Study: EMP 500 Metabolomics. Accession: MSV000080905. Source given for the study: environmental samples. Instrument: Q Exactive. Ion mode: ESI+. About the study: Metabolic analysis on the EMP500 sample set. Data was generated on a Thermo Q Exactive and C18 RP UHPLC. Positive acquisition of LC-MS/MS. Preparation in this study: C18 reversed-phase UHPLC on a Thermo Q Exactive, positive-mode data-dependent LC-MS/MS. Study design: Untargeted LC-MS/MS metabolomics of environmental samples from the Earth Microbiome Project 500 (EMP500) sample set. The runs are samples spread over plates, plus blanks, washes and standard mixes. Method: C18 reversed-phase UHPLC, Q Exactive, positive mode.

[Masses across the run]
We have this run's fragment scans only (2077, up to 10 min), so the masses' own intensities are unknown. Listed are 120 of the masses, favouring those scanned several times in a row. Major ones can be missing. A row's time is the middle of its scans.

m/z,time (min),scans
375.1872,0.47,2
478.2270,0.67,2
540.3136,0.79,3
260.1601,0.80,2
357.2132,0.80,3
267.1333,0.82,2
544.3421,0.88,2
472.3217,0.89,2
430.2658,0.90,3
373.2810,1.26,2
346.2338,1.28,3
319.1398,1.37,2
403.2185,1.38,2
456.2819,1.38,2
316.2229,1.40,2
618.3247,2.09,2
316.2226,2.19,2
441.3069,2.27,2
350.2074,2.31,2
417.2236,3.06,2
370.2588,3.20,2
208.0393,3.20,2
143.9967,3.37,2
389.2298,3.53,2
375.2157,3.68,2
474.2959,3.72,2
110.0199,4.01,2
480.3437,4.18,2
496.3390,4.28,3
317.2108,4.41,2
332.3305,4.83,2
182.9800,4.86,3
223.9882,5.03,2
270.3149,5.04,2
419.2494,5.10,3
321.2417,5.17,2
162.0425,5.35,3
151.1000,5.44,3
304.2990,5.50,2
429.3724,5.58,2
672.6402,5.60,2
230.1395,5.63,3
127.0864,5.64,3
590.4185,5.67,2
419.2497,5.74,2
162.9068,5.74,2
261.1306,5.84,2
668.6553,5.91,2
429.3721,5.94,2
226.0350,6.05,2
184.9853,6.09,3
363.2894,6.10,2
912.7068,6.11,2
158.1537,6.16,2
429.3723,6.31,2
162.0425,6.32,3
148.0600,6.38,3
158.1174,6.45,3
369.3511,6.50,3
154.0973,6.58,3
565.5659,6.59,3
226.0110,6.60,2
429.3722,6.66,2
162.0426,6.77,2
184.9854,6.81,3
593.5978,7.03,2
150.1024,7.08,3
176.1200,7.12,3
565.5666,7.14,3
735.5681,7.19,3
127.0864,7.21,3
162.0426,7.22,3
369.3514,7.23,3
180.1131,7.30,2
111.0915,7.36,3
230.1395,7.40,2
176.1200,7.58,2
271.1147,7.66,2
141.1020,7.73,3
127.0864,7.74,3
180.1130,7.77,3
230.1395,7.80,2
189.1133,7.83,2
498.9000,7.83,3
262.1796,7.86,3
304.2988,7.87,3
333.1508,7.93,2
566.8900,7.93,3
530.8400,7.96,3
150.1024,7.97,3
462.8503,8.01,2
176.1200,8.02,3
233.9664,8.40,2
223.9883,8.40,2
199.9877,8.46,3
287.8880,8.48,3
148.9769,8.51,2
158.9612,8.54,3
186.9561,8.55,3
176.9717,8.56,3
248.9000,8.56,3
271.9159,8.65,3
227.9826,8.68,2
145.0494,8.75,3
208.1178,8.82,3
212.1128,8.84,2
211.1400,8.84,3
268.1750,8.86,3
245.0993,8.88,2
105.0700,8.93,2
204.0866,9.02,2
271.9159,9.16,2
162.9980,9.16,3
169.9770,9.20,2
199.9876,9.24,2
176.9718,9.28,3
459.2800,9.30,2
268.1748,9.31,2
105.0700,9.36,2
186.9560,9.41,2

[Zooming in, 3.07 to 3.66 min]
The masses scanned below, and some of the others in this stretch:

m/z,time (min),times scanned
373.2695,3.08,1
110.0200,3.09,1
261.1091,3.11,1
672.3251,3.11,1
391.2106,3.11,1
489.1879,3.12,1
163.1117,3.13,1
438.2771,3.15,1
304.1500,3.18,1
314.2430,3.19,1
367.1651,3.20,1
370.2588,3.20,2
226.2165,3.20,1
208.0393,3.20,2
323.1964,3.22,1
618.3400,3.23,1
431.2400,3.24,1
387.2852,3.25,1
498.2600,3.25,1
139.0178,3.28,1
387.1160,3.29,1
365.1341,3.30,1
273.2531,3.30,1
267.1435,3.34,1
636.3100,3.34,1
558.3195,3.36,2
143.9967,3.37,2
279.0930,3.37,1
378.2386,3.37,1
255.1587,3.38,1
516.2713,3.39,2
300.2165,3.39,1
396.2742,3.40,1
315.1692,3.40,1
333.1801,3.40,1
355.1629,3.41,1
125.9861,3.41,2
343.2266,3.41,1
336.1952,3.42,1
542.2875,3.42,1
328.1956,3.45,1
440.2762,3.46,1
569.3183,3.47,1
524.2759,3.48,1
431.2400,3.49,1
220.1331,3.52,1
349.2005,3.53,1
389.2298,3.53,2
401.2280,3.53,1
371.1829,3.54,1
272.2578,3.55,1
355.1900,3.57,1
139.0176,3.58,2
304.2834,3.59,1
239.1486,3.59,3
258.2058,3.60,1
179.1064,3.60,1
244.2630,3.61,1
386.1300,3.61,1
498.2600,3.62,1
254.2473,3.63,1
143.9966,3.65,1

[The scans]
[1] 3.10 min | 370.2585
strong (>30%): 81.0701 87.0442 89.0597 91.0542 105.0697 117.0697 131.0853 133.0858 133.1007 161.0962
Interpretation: Composition C20H36NO5+; not identified further.
Annotated peaks:
81.0701 = C6H9+
87.0442 = C4H7O2+
91.0542 = C7H7+
105.0697 = C8H9+
117.0697 = C9H9+
131.0853 = C10H11+
133.1007 = C10H13+
161.0962 = C11H13O+

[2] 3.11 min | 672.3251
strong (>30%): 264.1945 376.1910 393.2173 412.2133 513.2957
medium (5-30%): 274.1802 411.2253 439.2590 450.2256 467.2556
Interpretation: No annotation.

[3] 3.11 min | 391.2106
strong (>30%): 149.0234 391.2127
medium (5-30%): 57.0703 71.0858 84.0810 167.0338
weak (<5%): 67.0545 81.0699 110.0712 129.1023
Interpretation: Tentative composition C22H31O6+.
Annotated peaks:
57.0703 = C4H9+
71.0858 = C5H11+
149.0234 = C8H5O3+
167.0338 = C8H7O4+
391.2127 = C22H31O6+ precursor

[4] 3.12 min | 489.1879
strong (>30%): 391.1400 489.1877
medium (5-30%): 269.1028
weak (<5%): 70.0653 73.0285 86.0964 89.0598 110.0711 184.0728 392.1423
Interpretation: Low-mass fragments fit 73.0285 C3H5O2+, 70.0653 C4H8N+.

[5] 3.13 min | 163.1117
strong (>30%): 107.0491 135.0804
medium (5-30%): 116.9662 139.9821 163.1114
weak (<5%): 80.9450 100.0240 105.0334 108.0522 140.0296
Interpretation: Composition C11H15O+; not identified further.
Annotated peaks:
107.0491 = C7H7O+ loss of C4H8
135.0804 = C9H11O+ loss of C2H4
163.1114 = C11H15O+ precursor

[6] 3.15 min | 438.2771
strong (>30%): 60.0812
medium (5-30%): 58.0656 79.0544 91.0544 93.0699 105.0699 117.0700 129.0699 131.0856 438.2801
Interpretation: Tentatively CC12CC(N3CCOCC3)C(O)CC1CCC1C2CCC2(C)C(C(=O)CCl)CCC12 (C25H40ClNO3, [M+H]+).
Annotated peaks:
58.0656 = C3H8N+
60.0812 = C3H10N+
79.0544 = C6H7+
91.0544 = C7H7+
93.0699 = C7H9+
105.0699 = C8H9+
117.0700 = C9H9+
129.0699 = C10H9+
131.0856 = C10H11+
438.2801 = C25H41ClNO3+ precursor

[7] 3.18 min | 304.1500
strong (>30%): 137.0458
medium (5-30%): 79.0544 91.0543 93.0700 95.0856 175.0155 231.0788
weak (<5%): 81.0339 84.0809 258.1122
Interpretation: Low-mass fragments fit 137.0458 C5H5N4O+, 95.0856 C7H11+, 93.0700 C7H9+, 91.0543 C7H7+, 79.0544 C6H7+.

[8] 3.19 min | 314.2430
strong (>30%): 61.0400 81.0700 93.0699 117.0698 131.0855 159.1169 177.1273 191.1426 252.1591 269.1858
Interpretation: Tentative composition C16H32N3O3+. This ion alone may not settle the call.
Annotated peaks:
81.0700 = C6H9+
93.0699 = C7H9+
117.0698 = C9H9+
131.0855 = C10H11+
159.1169 = C12H15+
191.1426 = C13H19O+
269.1858 = C14H25N2O3+ loss of C2H7N

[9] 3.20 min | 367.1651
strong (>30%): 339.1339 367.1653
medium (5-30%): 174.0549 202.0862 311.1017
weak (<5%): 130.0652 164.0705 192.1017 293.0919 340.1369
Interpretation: C21H23N2O4+; most likely C21H22N2O4 as [M+H]+. No structure assigned. Class: Benzene and substituted derivatives.
Annotated peaks:
130.0652 = C9H8N+
164.0705 = C9H10NO2+
174.0549 = C10H8NO2+
192.1017 = C11H14NO2+
202.0862 = C12H12NO2+
293.0919 = C17H13N2O3+ loss of C4H10O
311.1017 = C17H15N2O4+ loss of C4H8
339.1339 = C19H19N2O4+ loss of C2H4
367.1653 = C21H23N2O4+ precursor
Ranked candidates for C21H22N2O4 [M+H]+:
CCOC(=O)c1cccc(N=CC=CNc2cccc(C(=O)OCC)c2)c1 (in silico), p=0.12
CCOC(=O)c1ccnc(C2=CCCC2c2cc(C(=O)OCC)ccn2)c1, p=0.09
CCOC(=O)c1ccc(N=CC=CNc2ccc(C(=O)OCC)cc2)cc1 (in silico), p=0.05
something else, p=0.74

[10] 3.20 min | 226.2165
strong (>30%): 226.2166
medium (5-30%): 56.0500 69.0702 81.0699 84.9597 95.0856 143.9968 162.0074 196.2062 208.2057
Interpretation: Composition C14H28NO+; not identified further.
Annotated peaks:
56.0500 = C3H6N+
69.0702 = C5H9+
81.0699 = C6H9+
95.0856 = C7H11+
196.2062 = C13H26N+ loss of CH2O
208.2057 = C14H26N+ loss of H2O
226.2166 = C14H28NO+ precursor

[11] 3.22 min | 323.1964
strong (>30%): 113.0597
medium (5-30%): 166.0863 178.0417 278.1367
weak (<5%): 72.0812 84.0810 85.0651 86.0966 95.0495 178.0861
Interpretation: Tentative composition C17H27N2O4+.
Annotated peaks:
72.0812 = C4H10N+
113.0597 = C6H9O2+
166.0863 = C9H12NO2+

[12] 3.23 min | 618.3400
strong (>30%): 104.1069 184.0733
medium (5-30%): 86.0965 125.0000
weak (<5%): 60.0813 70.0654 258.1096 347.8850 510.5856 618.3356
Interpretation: C30H53NO10P+; most likely C30H52NO10P as [M+H]+. No structure assigned. Class: Glycerophospholipids.
Annotated peaks:
86.0965 = C5H12N+
104.1069 = C5H14NO+
125.0000 = C2H6O4P+
184.0733 = C5H15NO4P+
618.3356 = C30H53NO10P+ precursor

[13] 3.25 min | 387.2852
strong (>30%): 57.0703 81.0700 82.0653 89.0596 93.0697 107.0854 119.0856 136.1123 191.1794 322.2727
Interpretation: Tentative composition C20H39N2O5+. This ion alone may not settle the call.
Annotated peaks:
57.0703 = C4H9+
81.0700 = C6H9+
82.0653 = C5H8N+
93.0697 = C7H9+
107.0854 = C8H11+
119.0856 = C9H11+
136.1123 = C9H14N+
191.1794 = C14H23+

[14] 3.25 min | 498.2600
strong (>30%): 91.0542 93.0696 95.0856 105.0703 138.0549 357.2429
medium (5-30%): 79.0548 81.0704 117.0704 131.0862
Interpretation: Tentative composition C25H41NO7P+.
Annotated peaks:
79.0548 = C6H7+
81.0704 = C6H9+
91.0542 = C7H7+
93.0696 = C7H9+
95.0856 = C7H11+
105.0703 = C8H9+
117.0704 = C9H9+
131.0862 = C10H11+
138.0549 = C7H8NO2+
357.2429 = C23H33O3+

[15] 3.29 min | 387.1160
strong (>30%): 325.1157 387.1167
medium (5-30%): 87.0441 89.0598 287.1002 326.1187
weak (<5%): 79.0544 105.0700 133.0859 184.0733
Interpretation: C17H20N2NaO7+; most likely C17H20N2O7 as [M+Na]+. No structure assigned. This ion alone may not settle the call.
Annotated peaks:
79.0544 = C6H7+
87.0441 = C4H7O2+
89.0598 = C4H9O2+
105.0700 = C8H9+
133.0859 = C6H13O3+
287.1002 = C13H16N2NaO4+
325.1157 = C16H18N2NaO4+ loss of CH2O3
387.1167 = C17H20N2NaO7+ precursor

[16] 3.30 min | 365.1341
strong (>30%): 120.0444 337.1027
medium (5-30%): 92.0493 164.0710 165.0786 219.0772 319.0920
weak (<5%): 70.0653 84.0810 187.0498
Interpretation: Comes out with scan 15, and together they fit one molecule, C17H20N2O7, as [M+Na]+ there and [M+H]+ here. The ion is then C17H21N2O7+.
Annotated peaks:
70.0653 = C4H8N+
84.0810 = C5H10N+
92.0493 = C6H6N+
120.0444 = C7H6NO+
164.0710 = C9H10NO2+
165.0786 = C9H11NO2+•
187.0498 = C10H7N2O2+
219.0772 = C11H11N2O3+
319.0920 = C15H15N2O6+ loss of C2H6O
337.1027 = C15H17N2O7+ loss of C2H4

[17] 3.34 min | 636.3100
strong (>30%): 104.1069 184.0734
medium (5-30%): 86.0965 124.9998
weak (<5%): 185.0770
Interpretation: Low-mass fragments fit 104.1069 C5H14NO+, 86.0965 C5H12N+.

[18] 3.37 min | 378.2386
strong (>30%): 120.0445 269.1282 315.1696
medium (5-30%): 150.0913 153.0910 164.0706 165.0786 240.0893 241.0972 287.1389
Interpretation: Low-mass fragments fit 150.0913 C9H12NO+.

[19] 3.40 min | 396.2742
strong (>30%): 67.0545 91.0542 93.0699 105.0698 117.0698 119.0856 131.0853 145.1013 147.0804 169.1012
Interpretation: C22H38NO5+; most likely C22H34O5 as [M+NH4]+. No structure assigned.
Annotated peaks:
67.0545 = C5H7+
91.0542 = C7H7+
93.0699 = C7H9+
105.0698 = C8H9+
117.0698 = C9H9+
119.0856 = C9H11+
131.0853 = C10H11+
145.1013 = C11H13+
147.0804 = C10H11O+
169.1012 = C13H13+

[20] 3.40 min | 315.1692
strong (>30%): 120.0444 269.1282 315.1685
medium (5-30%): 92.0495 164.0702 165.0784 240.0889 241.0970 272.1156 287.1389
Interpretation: Tentative composition C18H23N2O3+.
Annotated peaks:
92.0495 = C6H6N+
120.0444 = C7H6NO+
164.0702 = C9H10NO2+
165.0784 = C9H11NO2+•
240.0889 = C14H12N2O2+•
241.0970 = C14H13N2O2+ loss of C4H10O
269.1282 = C16H17N2O2+ loss of C2H6O
272.1156 = C15H16N2O3+•
287.1389 = C16H19N2O3+ loss of C2H4
315.1685 = C18H23N2O3+ precursor

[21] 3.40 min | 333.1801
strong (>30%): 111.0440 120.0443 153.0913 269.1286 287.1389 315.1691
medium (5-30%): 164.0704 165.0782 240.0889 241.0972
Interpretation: C18H25N2O4+; most likely C18H24N2O4 as [M+H]+. No structure assigned.
Annotated peaks:
111.0440 = C6H7O2+
120.0443 = C7H6NO+
153.0913 = C9H13O2+
164.0704 = C9H10NO2+
165.0782 = C9H11NO2+•
269.1286 = C16H17N2O2+
287.1389 = C16H19N2O3+ loss of C2H6O
315.1691 = C18H23N2O3+ loss of H2O

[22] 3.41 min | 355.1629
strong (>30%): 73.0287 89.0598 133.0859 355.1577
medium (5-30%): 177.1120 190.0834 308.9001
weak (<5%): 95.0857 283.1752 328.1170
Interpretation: Appears at about the same time as scan 21, and together they fit one molecule, C18H24N2O4, as [M+H]+ there and [M+Na]+ here. Going by this scan only: Low-mass fragments fit 133.0859 C6H13O3+, 89.0598 C4H9O2+, 73.0287 C3H5O2+.

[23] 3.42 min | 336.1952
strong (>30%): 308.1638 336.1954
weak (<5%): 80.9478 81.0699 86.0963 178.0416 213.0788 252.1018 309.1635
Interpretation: Tentative composition C22H26NO2+.
Annotated peaks:
308.1638 = C20H22NO2+ loss of C2H4
336.1954 = C22H26NO2+ precursor

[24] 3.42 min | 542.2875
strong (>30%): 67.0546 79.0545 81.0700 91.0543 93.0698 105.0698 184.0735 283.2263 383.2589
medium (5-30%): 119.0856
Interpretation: Low-mass fragments fit 119.0856 C9H11+, 105.0698 C8H9+, 93.0698 C7H9+, 91.0543 C7H7+, 81.0700 C6H9+, 79.0545 C6H7+, 67.0546 C5H7+.

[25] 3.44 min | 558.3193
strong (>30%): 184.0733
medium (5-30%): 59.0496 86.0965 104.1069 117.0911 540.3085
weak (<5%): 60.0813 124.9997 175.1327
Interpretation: Tentatively the lipid LPC 20:5;O (C28H48NO8P, [M+H]+).
Annotated peaks:
59.0496 = C3H7O+
86.0965 = C5H12N+
104.1069 = C5H14NO+
117.0911 = C6H13O2+
124.9997 = C2H6O4P+
184.0733 = C5H15NO4P+
540.3085 = C28H47NO7P+ loss of H2O

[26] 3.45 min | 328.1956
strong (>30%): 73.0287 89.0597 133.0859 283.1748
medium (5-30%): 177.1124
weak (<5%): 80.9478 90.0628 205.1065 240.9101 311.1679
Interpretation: [M+NH4]+ of C13H26O8, probably O=COCCOCCOCCOCCOCCOCCO. Class: Carboxylic acids and derivatives.
Annotated peaks:
73.0287 = C3H5O2+
89.0597 = C4H9O2+ (piece *CCOCCO)
133.0859 = C6H13O3+ (piece *CCOCCOCCO)
177.1124 = C8H17O4+ (piece *CCOCCOCCOCCO)
283.1748 = C12H27O7+ loss of CH3NO
Ranked candidates for C13H26O8 [M+NH4]+:
O=COCCOCCOCCOCCOCCOCCO, p=0.75
something else, p=0.25

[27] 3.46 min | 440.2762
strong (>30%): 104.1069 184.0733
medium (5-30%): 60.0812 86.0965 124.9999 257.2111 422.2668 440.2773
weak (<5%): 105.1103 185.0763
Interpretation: Fragments are those of a lysophosphatidylcholine. Mass fits LPC 12:0, C20H42NO7P, as [M+H]+.
Annotated peaks:
60.0812 = C3H10N+
86.0965 = C5H12N+
104.1069 = C5H14NO+
124.9999 = C2H6O4P+
184.0733 = C5H15NO4P+
257.2111 = C15H29O3+
422.2668 = C20H41NO6P+ loss of H2O
440.2773 = C20H43NO7P+ precursor

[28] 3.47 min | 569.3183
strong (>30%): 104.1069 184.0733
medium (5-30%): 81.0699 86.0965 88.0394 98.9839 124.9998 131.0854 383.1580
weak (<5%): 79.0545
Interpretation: Low-mass fragments fit 131.0854 C10H11+, 104.1069 C5H14NO+, 88.0394 C3H6NO2+, 86.0965 C5H12N+, 81.0699 C6H9+.

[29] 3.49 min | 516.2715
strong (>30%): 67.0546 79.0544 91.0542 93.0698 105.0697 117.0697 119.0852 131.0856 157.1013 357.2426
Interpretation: Low-mass fragments fit 157.1013 C12H13+, 131.0856 C10H11+, 119.0852 C9H11+, 117.0697 C9H9+, 105.0697 C8H9+, 93.0698 C7H9+, 91.0542 C7H7+, 79.0544 C6H7+, 67.0546 C5H7+.

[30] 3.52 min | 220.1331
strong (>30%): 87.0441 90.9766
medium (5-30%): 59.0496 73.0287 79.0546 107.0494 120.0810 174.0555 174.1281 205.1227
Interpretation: C13H18NO2+; most likely C13H17NO2 as [M+H]+. No structure assigned.
Annotated peaks:
59.0496 = C3H7O+
73.0287 = C3H5O2+
79.0546 = C6H7+
87.0441 = C4H7O2+
107.0494 = C7H7O+
120.0810 = C8H10N+
174.1281 = C12H16N+ loss of CH2O2

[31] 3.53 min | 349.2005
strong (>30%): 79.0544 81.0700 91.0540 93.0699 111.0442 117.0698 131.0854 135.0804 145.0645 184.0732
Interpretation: Formula C20H28O5 ([M+H]+), rings plus double bonds: 7. No structure assigned.
Annotated peaks:
79.0544 = C6H7+
81.0700 = C6H9+
91.0540 = C7H7+
93.0699 = C7H9+
111.0442 = C6H7O2+
117.0698 = C9H9+
131.0854 = C10H11+
135.0804 = C9H11O+
145.0645 = C10H9O+

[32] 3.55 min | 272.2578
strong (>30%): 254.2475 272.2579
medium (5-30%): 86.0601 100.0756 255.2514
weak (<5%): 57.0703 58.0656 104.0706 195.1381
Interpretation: C16H34NO2+; most likely C16H33NO2 as [M+H]+. No structure assigned.
Annotated peaks:
86.0601 = C4H8NO+
100.0756 = C5H10NO+
254.2475 = C16H32NO+ loss of H2O
272.2579 = C16H34NO2+ precursor
Ranked candidates for C16H33NO2 [M+H]+:
CCCCCCCCCCCCN1CCOC(O)C1 (in silico), p=0.11
something else, p=0.89

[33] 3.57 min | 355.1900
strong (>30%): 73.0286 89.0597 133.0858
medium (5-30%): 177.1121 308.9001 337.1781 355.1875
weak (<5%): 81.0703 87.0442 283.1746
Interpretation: Composition C22H27O4+; not identified further.
Annotated peaks:
73.0286 = C3H5O2+
87.0442 = C4H7O2+
355.1875 = C22H27O4+ precursor

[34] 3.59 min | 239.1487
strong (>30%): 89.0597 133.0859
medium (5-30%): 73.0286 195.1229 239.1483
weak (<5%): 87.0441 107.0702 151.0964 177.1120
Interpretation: Composition C10H23O6+; not identified further. Class: Organooxygen compounds. May be an in-source fragment.
Annotated peaks:
73.0286 = C3H5O2+
89.0597 = C4H9O2+
133.0859 = C6H13O3+
195.1229 = C8H19O5+ loss of C2H4O
239.1483 = C10H23O6+ precursor

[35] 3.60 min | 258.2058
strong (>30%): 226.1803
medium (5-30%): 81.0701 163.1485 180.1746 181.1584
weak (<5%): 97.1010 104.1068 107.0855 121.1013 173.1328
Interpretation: C14H28NO3+; most likely C14H27NO3 as [M+H]+. No structure assigned. Class: Fatty Acyls.
Annotated peaks:
81.0701 = C6H9+
107.0855 = C8H11+
121.1013 = C9H13+
163.1485 = C12H19+
180.1746 = C12H22N+ loss of C2H6O3
181.1584 = C12H21O+ loss of C2H7NO2
226.1803 = C13H24NO2+ loss of CH4O
Ranked candidates for C14H27NO3 [M+H]+:
COC(=O)CCCCCCCCCCCC(N)=O (in silico), p=0.09
14-amino-14-oxotetradecanoic acid, NC(=O)CCCCCCCCCCCCC(=O)O (in silico), p=0.03
something else, p=0.88

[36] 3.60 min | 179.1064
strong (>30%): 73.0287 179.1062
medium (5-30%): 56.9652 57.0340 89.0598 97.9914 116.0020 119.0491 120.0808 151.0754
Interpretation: Precursor loses C2H4 to 151.0754. Low-mass fragments fit 120.0808 C8H10N+, 73.0287 C3H5O2+, 57.0340 C3H5O+. Candidate ion formulas, none certain: C11H15O2+, score 0.49.

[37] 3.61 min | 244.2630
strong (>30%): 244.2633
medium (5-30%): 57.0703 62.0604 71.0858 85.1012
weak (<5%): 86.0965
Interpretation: C15H34NO+; most likely C15H33NO as [M+H]+. No structure assigned.
Annotated peaks:
57.0703 = C4H9+
62.0604 = C2H8NO+
71.0858 = C5H11+
85.1012 = C6H13+
86.0965 = C5H12N+
244.2633 = C15H34NO+ precursor
Ranked candidates for C15H33NO [M+H]+:
2-(tridecan-2-ylamino)ethanol, CCCCCCCCCCCC(C)NCCO, p=0.16
something else, p=0.84

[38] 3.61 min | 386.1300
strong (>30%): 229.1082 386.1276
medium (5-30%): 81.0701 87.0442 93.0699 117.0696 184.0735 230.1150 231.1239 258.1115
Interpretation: Tentative composition C18H20N5O3S+.
Annotated peaks:
81.0701 = C6H9+
87.0442 = C4H7O2+
93.0699 = C7H9+
117.0696 = C9H9+
229.1082 = C12H13N4O+
231.1239 = C12H15N4O+
258.1115 = C15H16NO3+
386.1276 = C18H20N5O3S+ precursor

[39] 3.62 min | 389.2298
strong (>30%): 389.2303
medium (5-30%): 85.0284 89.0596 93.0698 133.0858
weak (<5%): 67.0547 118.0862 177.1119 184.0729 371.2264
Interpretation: Tentative composition C23H33O5+. This scan alone may not settle the call.
Annotated peaks:
67.0547 = C5H7+
85.0284 = C4H5O2+
93.0698 = C7H9+
389.2303 = C23H33O5+ precursor

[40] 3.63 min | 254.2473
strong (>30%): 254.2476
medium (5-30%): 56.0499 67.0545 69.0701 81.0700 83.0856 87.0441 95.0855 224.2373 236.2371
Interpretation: Composition C16H32NO+; not identified further.
Annotated peaks:
56.0499 = C3H6N+
67.0545 = C5H7+
69.0701 = C5H9+
81.0700 = C6H9+
83.0856 = C6H11+
95.0855 = C7H11+
224.2373 = C15H30N+ loss of CH2O
236.2371 = C16H30N+ loss of H2O
254.2476 = C16H32NO+ precursor

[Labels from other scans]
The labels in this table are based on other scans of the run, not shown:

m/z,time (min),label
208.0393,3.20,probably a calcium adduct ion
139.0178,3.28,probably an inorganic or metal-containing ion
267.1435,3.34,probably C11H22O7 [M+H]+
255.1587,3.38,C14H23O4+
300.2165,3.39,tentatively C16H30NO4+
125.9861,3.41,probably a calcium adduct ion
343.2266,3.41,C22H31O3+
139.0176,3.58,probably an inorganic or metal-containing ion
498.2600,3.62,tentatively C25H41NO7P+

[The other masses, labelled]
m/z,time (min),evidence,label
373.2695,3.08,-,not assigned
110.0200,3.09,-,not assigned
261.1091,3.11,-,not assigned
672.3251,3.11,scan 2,not assigned
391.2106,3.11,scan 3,tentatively C22H31O6+
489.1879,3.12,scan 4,not assigned
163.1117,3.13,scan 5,C11H15O+
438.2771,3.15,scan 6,"tentatively CC12CC(N3CCOCC3)C(O)CC1CCC1C2CCC2(C)C(C(=O)CCl)CCC12, C25H40ClNO3 [M+H]+"
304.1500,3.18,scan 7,not assigned
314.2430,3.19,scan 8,tentatively C16H32N3O3+
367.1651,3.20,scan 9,probably C21H22N2O4 [M+H]+
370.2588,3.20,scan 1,C20H36NO5+
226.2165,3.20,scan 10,C14H28NO+
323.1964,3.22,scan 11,tentatively C17H27N2O4+
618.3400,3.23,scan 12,probably C30H52NO10P [M+H]+
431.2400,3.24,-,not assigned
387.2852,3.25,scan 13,tentatively C20H39N2O5+
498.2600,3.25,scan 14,tentatively C25H41NO7P+
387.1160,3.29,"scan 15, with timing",probably [M+Na]+ of the molecule that gives 365.1341 (C17H20N2O7)
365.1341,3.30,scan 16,probably C17H20N2O7 [M+H]+
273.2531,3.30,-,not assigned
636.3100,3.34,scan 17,not assigned
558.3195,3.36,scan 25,"tentatively LPC 20:5;O, C28H48NO8P [M+H]+"
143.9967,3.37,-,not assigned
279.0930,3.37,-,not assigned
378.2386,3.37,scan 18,not assigned
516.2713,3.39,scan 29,not assigned
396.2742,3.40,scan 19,probably C22H34O5 [M+NH4]+
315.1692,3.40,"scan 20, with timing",probably [M+H-H2O]+ of the molecule that gives 333.1801 (C18H24N2O4)
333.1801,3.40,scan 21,probably C18H24N2O4 [M+H]+
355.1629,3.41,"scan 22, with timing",probably [M+Na]+ of the molecule that gives 333.1801 (C18H24N2O4)
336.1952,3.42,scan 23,tentatively C22H26NO2+
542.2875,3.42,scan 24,not assigned
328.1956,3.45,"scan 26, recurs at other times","likely O=COCCOCCOCCOCCOCCOCCO, C13H26O8 [M+NH4]+, usually a lab contaminant (perhaps background, or a peak's tail)"
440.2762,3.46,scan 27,"LPC 12:0, C20H42NO7P [M+H]+"
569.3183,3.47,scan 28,not assigned
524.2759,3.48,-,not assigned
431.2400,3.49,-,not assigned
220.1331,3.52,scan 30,probably C13H17NO2 [M+H]+
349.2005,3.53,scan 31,probably C20H28O5 [M+H]+
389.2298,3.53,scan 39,tentatively C23H33O5+
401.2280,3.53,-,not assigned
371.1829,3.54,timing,probably [M+Na]+ of the molecule that gives 349.2005 (C20H28O5)
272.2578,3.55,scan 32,probably C16H33NO2 [M+H]+
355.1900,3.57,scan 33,C22H27O4+
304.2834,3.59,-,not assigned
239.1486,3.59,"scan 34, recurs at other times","C10H23O6+ (perhaps background, or a peak's tail)"
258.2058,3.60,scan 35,probably C14H27NO3 [M+H]+
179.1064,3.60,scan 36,not assigned
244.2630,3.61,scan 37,probably C15H33NO [M+H]+
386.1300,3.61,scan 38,tentatively C18H20N5O3S+
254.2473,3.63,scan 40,C16H32NO+
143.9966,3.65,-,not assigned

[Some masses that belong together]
- At 3.30 min, 2 masses probably come from one molecule, C17H20N2O7: 365.1341 [M+H]+ and 387.1160 [M+Na]+.
- At 3.40 min, 3 masses probably come from one molecule, C18H24N2O4: 333.1801 [M+H]+, 355.1629 [M+Na]+ and 315.1692 [M+H-H2O]+.
- At 3.53 min, 2 masses probably come from one molecule, C20H28O5: 349.2005 [M+H]+ and 371.1829 [M+Na]+.